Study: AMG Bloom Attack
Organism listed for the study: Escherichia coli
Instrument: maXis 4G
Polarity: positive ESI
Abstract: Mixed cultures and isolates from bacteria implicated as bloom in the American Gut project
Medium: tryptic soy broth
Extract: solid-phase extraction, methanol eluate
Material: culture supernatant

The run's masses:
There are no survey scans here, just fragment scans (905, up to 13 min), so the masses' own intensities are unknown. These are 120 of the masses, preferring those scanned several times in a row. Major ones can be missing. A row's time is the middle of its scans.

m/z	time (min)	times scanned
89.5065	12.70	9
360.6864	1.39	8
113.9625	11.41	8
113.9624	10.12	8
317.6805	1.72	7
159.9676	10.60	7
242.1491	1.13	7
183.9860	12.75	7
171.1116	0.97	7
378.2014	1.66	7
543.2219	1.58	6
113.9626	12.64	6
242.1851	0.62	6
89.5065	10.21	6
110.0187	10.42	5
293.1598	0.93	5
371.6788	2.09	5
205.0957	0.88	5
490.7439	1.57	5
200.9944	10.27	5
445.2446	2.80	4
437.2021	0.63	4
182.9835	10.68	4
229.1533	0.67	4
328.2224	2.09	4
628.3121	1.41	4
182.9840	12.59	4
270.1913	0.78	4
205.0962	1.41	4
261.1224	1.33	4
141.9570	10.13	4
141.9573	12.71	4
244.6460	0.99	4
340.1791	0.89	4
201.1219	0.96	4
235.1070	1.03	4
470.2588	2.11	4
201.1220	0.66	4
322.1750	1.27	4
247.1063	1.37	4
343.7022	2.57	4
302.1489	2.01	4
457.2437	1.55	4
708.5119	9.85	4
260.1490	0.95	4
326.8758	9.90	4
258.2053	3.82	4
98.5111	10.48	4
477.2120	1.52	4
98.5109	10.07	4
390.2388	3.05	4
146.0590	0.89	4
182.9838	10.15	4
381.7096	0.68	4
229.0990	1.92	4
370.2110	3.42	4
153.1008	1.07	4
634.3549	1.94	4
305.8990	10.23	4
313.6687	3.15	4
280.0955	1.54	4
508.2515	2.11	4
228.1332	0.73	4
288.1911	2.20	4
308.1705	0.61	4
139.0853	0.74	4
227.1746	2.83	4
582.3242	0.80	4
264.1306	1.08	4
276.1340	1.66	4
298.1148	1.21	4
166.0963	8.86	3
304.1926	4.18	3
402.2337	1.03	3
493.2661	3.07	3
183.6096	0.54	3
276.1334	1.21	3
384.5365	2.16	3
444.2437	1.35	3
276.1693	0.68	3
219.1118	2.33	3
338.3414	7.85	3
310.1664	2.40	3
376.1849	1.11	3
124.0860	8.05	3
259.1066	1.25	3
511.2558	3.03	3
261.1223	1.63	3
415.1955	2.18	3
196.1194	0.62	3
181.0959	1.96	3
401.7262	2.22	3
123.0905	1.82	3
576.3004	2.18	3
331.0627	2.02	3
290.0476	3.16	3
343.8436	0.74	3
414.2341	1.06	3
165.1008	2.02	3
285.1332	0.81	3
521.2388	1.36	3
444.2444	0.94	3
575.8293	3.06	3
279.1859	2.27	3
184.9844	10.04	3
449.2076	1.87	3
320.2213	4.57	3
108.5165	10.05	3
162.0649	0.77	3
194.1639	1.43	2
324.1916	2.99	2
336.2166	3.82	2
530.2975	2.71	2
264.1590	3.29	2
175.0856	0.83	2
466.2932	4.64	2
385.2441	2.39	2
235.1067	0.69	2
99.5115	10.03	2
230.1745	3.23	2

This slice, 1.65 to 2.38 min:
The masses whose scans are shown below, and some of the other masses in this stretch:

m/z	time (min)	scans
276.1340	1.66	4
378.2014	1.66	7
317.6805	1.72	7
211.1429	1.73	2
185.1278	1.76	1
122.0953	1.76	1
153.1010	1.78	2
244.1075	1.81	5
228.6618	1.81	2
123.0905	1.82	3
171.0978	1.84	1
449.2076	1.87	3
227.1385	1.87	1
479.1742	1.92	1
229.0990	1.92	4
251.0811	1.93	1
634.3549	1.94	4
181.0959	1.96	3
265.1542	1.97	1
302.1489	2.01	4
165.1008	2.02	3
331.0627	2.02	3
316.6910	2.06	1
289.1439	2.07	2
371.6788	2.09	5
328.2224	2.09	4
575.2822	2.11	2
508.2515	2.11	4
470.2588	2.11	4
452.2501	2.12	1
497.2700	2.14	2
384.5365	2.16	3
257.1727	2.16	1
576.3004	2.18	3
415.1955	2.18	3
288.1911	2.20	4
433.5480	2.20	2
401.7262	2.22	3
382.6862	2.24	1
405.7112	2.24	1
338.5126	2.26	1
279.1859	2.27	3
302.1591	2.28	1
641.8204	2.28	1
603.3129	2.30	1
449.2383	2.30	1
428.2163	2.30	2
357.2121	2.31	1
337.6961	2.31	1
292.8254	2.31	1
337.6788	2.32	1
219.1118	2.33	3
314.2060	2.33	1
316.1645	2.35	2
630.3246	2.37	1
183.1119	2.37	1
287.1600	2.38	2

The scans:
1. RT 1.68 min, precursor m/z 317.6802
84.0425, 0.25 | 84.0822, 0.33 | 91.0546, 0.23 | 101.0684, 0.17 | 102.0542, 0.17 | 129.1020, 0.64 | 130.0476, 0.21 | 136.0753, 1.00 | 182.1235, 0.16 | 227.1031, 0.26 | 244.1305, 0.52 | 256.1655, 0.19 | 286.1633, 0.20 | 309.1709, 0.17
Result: Fragments with one fitting formula: 102.0542 C4H8NO2+, 91.0546 C7H7+, 84.0822 C5H10N+. Often a marker: 91.0546 (benzyl or tropylium), 84.0822 (lysine or pipecolate immonium); isomers are possible.

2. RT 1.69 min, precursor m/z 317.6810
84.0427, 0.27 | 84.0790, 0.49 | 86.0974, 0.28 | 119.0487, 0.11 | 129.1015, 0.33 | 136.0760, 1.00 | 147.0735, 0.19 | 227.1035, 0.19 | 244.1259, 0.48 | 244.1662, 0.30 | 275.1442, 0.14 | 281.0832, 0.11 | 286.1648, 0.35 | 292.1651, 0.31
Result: Fragments with one fitting formula: 86.0974 C5H12N+, 84.0790 C5H10N+. Often a marker: 86.0974 (leucine or isoleucine immonium), 84.0790 (lysine or pipecolate immonium); isomers are possible.

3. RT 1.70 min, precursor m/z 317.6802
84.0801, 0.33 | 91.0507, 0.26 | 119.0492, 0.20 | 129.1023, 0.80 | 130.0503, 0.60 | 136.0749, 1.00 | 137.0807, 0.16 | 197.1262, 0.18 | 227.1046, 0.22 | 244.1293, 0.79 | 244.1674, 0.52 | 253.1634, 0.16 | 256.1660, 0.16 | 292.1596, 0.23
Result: Fragments with one fitting formula: 84.0801 C5H10N+. Often a marker: 84.0801 (lysine or pipecolate immonium); isomers are possible.

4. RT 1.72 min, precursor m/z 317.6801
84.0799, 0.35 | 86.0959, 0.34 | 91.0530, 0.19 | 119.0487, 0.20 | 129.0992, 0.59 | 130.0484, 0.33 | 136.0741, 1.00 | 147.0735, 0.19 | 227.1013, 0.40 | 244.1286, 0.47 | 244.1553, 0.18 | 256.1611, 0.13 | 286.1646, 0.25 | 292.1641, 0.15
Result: Fragments with one fitting formula: 86.0959 C5H12N+, 84.0799 C5H10N+. Often a marker: 86.0959 (leucine or isoleucine immonium), 84.0799 (lysine or pipecolate immonium); isomers are possible.

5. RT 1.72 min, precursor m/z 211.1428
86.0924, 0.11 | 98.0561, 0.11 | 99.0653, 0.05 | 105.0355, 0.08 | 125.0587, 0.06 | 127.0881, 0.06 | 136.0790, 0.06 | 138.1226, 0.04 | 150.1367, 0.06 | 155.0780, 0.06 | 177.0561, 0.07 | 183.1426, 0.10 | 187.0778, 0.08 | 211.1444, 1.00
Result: Ion formula C11H19N2O2+; adduct and structure open. This scan alone may not settle the call.

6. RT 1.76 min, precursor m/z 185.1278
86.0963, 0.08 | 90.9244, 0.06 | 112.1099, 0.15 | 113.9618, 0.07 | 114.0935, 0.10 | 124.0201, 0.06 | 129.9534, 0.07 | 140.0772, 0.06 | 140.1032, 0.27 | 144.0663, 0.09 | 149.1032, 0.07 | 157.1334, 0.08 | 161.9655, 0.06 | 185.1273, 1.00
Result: Ion formula C9H17N2O2+; adduct and structure open. This scan alone may not settle the call.

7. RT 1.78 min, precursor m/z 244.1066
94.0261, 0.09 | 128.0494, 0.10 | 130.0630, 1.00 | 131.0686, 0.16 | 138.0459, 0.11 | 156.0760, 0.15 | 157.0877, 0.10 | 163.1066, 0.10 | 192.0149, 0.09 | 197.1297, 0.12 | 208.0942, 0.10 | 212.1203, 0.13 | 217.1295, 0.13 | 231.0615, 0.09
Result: Ion formula probably C13H14N3O2+. This scan alone may not settle the call. Much of the strong signal is not assigned to this ion.

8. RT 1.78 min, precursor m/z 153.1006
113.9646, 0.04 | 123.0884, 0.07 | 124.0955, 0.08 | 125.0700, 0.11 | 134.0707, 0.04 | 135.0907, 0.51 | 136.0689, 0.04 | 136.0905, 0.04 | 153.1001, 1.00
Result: Mass differences fit H2O to 135.0907, C2H4 to 125.0700.

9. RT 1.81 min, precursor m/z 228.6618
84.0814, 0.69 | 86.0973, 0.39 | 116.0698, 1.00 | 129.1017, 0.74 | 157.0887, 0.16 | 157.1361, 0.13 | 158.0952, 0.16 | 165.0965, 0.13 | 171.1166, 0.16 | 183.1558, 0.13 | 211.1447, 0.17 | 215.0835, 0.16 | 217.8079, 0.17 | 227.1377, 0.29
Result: No confident match or formula.

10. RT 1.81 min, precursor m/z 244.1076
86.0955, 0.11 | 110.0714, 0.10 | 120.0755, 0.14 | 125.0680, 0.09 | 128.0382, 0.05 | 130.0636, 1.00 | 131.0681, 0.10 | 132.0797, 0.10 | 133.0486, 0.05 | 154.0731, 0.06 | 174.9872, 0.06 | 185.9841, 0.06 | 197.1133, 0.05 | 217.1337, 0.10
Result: Ion formula probably C13H14N3O2+. This scan alone may not settle the call.
Peak assignments: 132.0797 C9H10N+; 130.0636 C9H8N+; 110.0714 C5H8N3+

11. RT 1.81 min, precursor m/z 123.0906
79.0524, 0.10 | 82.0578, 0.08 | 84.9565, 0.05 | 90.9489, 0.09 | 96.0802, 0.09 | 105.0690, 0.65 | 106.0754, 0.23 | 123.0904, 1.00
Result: Ion formula probably C7H11N2+. This scan alone may not settle the call.

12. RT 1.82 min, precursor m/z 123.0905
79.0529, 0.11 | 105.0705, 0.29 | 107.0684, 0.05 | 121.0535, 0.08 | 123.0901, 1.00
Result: Ion formula C7H11N2+; adduct and structure open. This scan alone may not settle the call.

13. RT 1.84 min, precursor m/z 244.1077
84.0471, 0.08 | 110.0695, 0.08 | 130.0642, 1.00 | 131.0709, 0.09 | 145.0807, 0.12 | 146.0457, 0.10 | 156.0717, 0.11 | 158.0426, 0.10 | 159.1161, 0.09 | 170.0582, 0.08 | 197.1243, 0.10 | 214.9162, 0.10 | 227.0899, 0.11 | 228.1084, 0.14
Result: Ion formula probably C13H14N3O2+. This scan alone may not settle the call.
Peak assignments: 170.0582 C11H8NO+; 130.0642 C9H8N+; 110.0695 C5H8N3+

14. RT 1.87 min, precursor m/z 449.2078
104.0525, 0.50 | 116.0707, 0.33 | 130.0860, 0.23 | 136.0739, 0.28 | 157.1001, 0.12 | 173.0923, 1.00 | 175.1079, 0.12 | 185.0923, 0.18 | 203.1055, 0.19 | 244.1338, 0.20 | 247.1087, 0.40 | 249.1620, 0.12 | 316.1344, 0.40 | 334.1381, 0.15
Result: C18H33N4O7S+; most likely C18H32N4O7S as [M+H]+. No structure assigned.
Candidates for C18H32N4O7S [M+H]+, with the chance of each: CSCCC(NC(=O)C(NC(=O)C(N)C(C)O)C(C)O)C(=O)N1CCCC1C(=O)O: 37%; not listed: 63%
Peak assignments: 334.1381 C16H20N3O5+; 249.1620 C11H25N2O2S+; 247.1087 C10H19N2O3S+; 203.1055 C13H15O2+; 185.0923 C8H13N2O3+; 175.1079 C7H15N2O3+; 173.0923 C7H13N2O3+; 157.1001 C12H13+; 130.0860 C6H12NO2+; 116.0707 C5H10NO2+; 104.0525 C4H10NS+

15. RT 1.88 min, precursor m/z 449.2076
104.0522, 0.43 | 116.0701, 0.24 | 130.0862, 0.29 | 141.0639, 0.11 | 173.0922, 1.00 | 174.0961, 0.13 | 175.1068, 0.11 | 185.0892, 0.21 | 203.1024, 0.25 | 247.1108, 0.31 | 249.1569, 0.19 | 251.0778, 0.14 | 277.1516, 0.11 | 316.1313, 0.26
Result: Ion formula probably C18H33N4O7S+.
Candidates for C18H32N4O7S [M+H]+, with the chance of each: CSCCC(NC(=O)C(NC(=O)C(N)C(C)O)C(C)O)C(=O)N1CCCC1C(=O)O: 38%; not listed: 62%
Peak assignments: 251.0778 C7H15N4O4S+; 247.1108 C10H19N2O3S+; 203.1024 C8H15N2O4+; 175.1068 C7H15N2O3+; 173.0922 C7H13N2O3+; 141.0639 C6H9N2O2+; 130.0862 C6H12NO2+; 116.0701 C5H10NO2+; 104.0522 C4H10NS+

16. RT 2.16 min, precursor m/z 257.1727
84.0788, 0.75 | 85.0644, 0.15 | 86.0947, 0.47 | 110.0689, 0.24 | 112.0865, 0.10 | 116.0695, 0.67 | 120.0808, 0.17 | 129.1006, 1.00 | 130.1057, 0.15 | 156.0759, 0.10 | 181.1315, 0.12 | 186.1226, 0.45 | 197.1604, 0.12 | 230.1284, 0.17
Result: Fragments with one fitting formula: 120.0808 C8H10N+, 86.0947 C5H12N+. Often a marker: 120.0808 (phenylalanine immonium), 86.0947 (leucine or isoleucine immonium); isomers are possible.

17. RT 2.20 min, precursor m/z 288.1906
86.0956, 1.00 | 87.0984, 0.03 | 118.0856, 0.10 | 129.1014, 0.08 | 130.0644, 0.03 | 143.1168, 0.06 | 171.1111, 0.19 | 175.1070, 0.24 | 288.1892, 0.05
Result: [M+H]+ of C13H25N3O4; a weak lead is Ile-Gly-Val, CCC(C)C(N)C(=O)NCC(=O)NC(C(=O)O)C(C)C or something close to it. Likely class: Polypeptides.
Peak assignments: 288.1892 C13H26N3O4+ (precursor); 175.1070 C7H15N2O3+; 171.1111 C8H15N2O2+; 143.1168 C7H15N2O+; 129.1014 C6H13N2O+; 118.0856 C5H12NO2+; 86.0956 C5H12N+

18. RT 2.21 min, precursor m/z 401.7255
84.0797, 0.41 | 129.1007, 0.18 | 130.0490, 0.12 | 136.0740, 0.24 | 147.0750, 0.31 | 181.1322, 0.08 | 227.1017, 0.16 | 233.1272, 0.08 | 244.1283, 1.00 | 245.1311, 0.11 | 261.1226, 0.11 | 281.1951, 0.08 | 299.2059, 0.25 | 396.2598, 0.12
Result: Fragments with one fitting formula: 147.0750 C5H11N2O3+, 84.0797 C5H10N+. Often a marker: 84.0797 (lysine or pipecolate immonium); isomers are possible.

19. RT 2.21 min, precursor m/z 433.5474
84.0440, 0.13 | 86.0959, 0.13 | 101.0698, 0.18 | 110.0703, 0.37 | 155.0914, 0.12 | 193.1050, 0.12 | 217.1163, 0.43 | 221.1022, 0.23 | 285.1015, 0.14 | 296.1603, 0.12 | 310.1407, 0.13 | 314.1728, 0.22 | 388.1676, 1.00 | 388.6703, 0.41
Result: Fragments with one fitting formula: 101.0698 C4H9N2O+, 86.0959 C5H12N+.

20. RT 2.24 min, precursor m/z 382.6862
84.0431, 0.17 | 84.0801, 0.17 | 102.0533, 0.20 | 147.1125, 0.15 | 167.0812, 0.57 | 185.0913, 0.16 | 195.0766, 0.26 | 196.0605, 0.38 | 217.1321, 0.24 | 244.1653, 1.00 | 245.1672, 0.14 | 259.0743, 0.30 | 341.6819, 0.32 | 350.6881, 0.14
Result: Fragments with one fitting formula: 102.0533 C4H8NO2+, 84.0801 C5H10N+. Often a marker: 84.0801 (lysine or pipecolate immonium); isomers are possible.

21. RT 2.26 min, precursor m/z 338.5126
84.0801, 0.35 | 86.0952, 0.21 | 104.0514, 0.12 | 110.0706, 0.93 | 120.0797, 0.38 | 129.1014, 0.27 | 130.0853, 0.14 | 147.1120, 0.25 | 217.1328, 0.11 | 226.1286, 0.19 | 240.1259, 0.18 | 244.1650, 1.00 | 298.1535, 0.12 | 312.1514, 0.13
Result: Fragments with one fitting formula: 86.0952 C5H12N+, 84.0801 C5H10N+. Often a marker: 86.0952 (leucine or isoleucine immonium), 84.0801 (lysine or pipecolate immonium); isomers are possible.

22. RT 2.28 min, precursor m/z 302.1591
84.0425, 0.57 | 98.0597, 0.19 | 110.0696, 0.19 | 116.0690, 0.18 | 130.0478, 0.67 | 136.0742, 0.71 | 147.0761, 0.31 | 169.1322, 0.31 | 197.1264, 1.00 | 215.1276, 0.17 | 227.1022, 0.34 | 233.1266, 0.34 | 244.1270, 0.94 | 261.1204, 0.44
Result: Fragments with one fitting formula: 116.0690 C5H10NO2+.

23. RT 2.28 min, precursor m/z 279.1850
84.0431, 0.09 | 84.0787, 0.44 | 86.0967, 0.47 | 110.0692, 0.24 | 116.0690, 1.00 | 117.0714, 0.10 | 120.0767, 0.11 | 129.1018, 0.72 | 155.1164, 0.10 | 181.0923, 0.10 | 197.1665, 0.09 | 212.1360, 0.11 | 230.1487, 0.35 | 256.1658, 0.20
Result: Fragments with one fitting formula: 116.0690 C5H10NO2+, 86.0967 C5H12N+. Often a marker: 86.0967 (leucine or isoleucine immonium); isomers are possible.

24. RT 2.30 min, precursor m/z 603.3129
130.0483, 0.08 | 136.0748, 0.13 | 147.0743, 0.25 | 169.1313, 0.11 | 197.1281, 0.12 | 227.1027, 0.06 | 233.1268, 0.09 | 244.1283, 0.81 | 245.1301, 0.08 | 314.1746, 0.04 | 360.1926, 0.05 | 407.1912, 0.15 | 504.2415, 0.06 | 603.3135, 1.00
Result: [M+H]+ of C29H42N6O8; probably CC(C)C(N)C(=O)N1CCCC1C(=O)NC(Cc1ccc(O)cc1)C(=O)N1CCCC1C(=O)NC(CCC(N)=O)C(=O)O or a near isomer. Likely class: Polypeptides.
Peak assignments: 603.3135 C29H43N6O8+ (precursor); 504.2415 C24H34N5O7+; 314.1746 C19H24NO3+; 244.1283 C10H18N3O4+; 233.1268 C13H17N2O2+; 197.1281 C10H17N2O2+; 136.0748 C8H10NO+

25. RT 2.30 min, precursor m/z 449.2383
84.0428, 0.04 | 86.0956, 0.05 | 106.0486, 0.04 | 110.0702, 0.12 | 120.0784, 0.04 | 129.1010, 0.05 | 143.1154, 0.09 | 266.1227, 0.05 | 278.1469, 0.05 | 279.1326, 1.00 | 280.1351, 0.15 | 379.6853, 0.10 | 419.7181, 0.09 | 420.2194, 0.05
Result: C22H33N4O6+; most likely C22H32N4O6 as [M+H]+. No structure assigned.
Peak assignments: 279.1326 C14H19N2O4+; 129.1010 C6H13N2O+; 110.0702 C5H8N3+; 106.0486 C3H8NO3+; 86.0956 C5H12N+

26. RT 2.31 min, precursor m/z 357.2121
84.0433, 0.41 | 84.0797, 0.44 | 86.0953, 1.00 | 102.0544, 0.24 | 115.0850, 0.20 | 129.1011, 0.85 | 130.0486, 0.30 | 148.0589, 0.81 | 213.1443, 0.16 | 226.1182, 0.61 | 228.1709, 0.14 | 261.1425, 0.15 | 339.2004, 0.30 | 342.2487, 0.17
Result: C16H29N4O5+; most likely C16H28N4O5 as [M+H]+. No structure assigned.
Peak assignments: 339.2004 C16H27N4O4+; 261.1425 C11H21N2O5+; 228.1709 C11H22N3O2+; 226.1182 C10H16N3O3+; 130.0486 C5H8NO3+; 129.1011 C6H13N2O+; 115.0850 C5H11N2O+; 102.0544 C4H8NO2+; 86.0953 C5H12N+; 84.0797 C5H10N+; 84.0433 C4H6NO+

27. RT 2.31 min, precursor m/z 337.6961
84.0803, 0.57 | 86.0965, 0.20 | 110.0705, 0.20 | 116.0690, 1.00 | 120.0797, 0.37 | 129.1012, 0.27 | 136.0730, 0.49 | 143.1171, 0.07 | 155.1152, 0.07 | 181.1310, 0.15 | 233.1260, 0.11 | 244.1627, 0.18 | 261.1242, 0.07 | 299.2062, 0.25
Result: Fragments with one fitting formula: 116.0690 C5H10NO2+, 86.0965 C5H12N+, 84.0803 C5H10N+. Often a marker: 86.0965 (leucine or isoleucine immonium), 84.0803 (lysine or pipecolate immonium); isomers are possible.

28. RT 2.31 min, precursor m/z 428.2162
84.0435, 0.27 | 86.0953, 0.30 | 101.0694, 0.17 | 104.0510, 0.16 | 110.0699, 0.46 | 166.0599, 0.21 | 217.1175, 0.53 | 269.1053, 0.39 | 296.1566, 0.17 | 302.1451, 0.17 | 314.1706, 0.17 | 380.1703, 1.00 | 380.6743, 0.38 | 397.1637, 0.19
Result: Fragments with one fitting formula: 101.0694 C4H9N2O+, 86.0953 C5H12N+. Often a marker: 86.0953 (leucine or isoleucine immonium); isomers are possible.

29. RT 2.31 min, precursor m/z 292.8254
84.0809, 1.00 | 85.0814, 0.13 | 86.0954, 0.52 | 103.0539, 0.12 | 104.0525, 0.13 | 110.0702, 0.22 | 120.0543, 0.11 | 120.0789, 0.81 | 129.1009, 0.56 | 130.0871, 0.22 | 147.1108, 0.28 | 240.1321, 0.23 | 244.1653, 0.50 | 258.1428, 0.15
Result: Fragments with one fitting formula: 86.0954 C5H12N+, 84.0809 C5H10N+. Often a marker: 86.0954 (leucine or isoleucine immonium), 84.0809 (lysine or pipecolate immonium); isomers are possible.

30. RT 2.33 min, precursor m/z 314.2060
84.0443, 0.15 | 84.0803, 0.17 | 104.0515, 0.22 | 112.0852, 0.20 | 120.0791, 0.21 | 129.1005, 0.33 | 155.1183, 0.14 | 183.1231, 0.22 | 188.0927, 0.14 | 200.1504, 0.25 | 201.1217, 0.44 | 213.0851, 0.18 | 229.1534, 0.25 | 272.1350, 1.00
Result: Ion formula probably C15H28N3O4+. Likely class: Carboxylic acids and derivatives. This scan alone may not settle the call.
Peak assignments: 229.1534 C11H21N2O3+; 213.0851 C9H13N2O4+; 201.1217 C9H17N2O3+; 188.0927 C8H14NO4+; 155.1183 C8H15N2O+; 129.1005 C6H13N2O+; 120.0791 C8H10N+; 112.0852 C5H10N3+; 84.0803 C5H10N+; 84.0443 C4H6NO+

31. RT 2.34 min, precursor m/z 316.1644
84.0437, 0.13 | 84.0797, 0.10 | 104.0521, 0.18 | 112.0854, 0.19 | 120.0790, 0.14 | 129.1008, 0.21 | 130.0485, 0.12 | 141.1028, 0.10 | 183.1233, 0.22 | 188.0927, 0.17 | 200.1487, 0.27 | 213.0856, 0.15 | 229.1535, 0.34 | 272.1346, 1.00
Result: Fragments with one fitting formula: 84.0797 C5H10N+.

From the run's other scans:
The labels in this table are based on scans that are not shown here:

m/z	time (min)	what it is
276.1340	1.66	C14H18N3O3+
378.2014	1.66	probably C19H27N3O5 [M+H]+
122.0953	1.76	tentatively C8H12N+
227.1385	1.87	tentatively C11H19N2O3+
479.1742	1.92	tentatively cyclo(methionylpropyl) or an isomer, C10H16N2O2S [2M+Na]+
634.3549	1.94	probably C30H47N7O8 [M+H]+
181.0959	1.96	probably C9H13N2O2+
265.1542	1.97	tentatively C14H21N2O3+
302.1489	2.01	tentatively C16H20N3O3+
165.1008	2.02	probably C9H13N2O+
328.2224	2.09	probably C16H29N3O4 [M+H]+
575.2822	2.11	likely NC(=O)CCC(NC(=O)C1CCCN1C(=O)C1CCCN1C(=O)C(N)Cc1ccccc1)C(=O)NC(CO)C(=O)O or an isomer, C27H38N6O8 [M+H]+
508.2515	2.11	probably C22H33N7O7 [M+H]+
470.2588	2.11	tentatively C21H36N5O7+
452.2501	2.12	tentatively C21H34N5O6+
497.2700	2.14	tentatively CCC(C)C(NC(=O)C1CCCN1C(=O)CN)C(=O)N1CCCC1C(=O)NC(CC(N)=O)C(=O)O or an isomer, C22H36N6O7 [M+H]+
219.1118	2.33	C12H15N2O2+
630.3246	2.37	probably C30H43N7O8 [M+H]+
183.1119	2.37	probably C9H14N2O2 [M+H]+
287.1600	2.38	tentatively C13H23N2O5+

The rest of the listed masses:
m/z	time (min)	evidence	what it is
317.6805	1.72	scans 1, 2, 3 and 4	unlabelled
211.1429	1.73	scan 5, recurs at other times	probably C11H19N2O2+ (perhaps background, or a peak's tail)
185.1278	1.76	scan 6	probably C9H17N2O2+
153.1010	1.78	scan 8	unlabelled
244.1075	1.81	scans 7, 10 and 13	tentatively C13H14N3O2+ (the spectrum may be mixed)
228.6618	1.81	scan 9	unlabelled
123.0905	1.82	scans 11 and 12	tentatively C7H11N2+
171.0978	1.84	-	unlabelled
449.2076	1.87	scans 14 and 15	probably C18H32N4O7S [M+H]+
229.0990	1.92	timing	probably [M+H]+ of the molecule that gives 479.1742 (tentatively cyclo(methionylpropyl) or an isomer)
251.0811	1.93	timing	probably [M+Na]+ of the molecule that gives 479.1742 (tentatively cyclo(methionylpropyl) or an isomer)
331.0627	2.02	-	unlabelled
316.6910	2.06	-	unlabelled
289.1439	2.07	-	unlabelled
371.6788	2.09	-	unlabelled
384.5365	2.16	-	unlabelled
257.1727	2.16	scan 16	unlabelled
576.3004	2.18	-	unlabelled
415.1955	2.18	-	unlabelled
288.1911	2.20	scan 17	tentatively Ile-Gly-Val or an isomer, C13H25N3O4 [M+H]+
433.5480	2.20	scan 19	unlabelled
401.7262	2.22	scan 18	unlabelled
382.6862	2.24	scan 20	unlabelled
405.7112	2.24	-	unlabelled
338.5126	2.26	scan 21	unlabelled
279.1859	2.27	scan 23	unlabelled
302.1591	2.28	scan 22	unlabelled
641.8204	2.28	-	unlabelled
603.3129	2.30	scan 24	likely CC(C)C(N)C(=O)N1CCCC1C(=O)NC(Cc1ccc(O)cc1)C(=O)N1CCCC1C(=O)NC(CCC(N)=O)C(=O)O or an isomer, C29H42N6O8 [M+H]+
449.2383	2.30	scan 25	probably C22H32N4O6 [M+H]+
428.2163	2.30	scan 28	unlabelled
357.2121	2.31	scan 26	probably C16H28N4O5 [M+H]+
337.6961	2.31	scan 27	unlabelled
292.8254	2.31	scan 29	unlabelled
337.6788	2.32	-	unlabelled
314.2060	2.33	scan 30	tentatively C15H28N3O4+
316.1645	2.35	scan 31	unlabelled

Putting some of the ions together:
- At 1.92 min, 3 masses probably come from one molecule, tentatively cyclo(methionylpropyl) or an isomer (C10H16N2O2S): 479.1742 [2M+Na]+, 229.0990 [M+H]+ and 251.0811 [M+Na]+.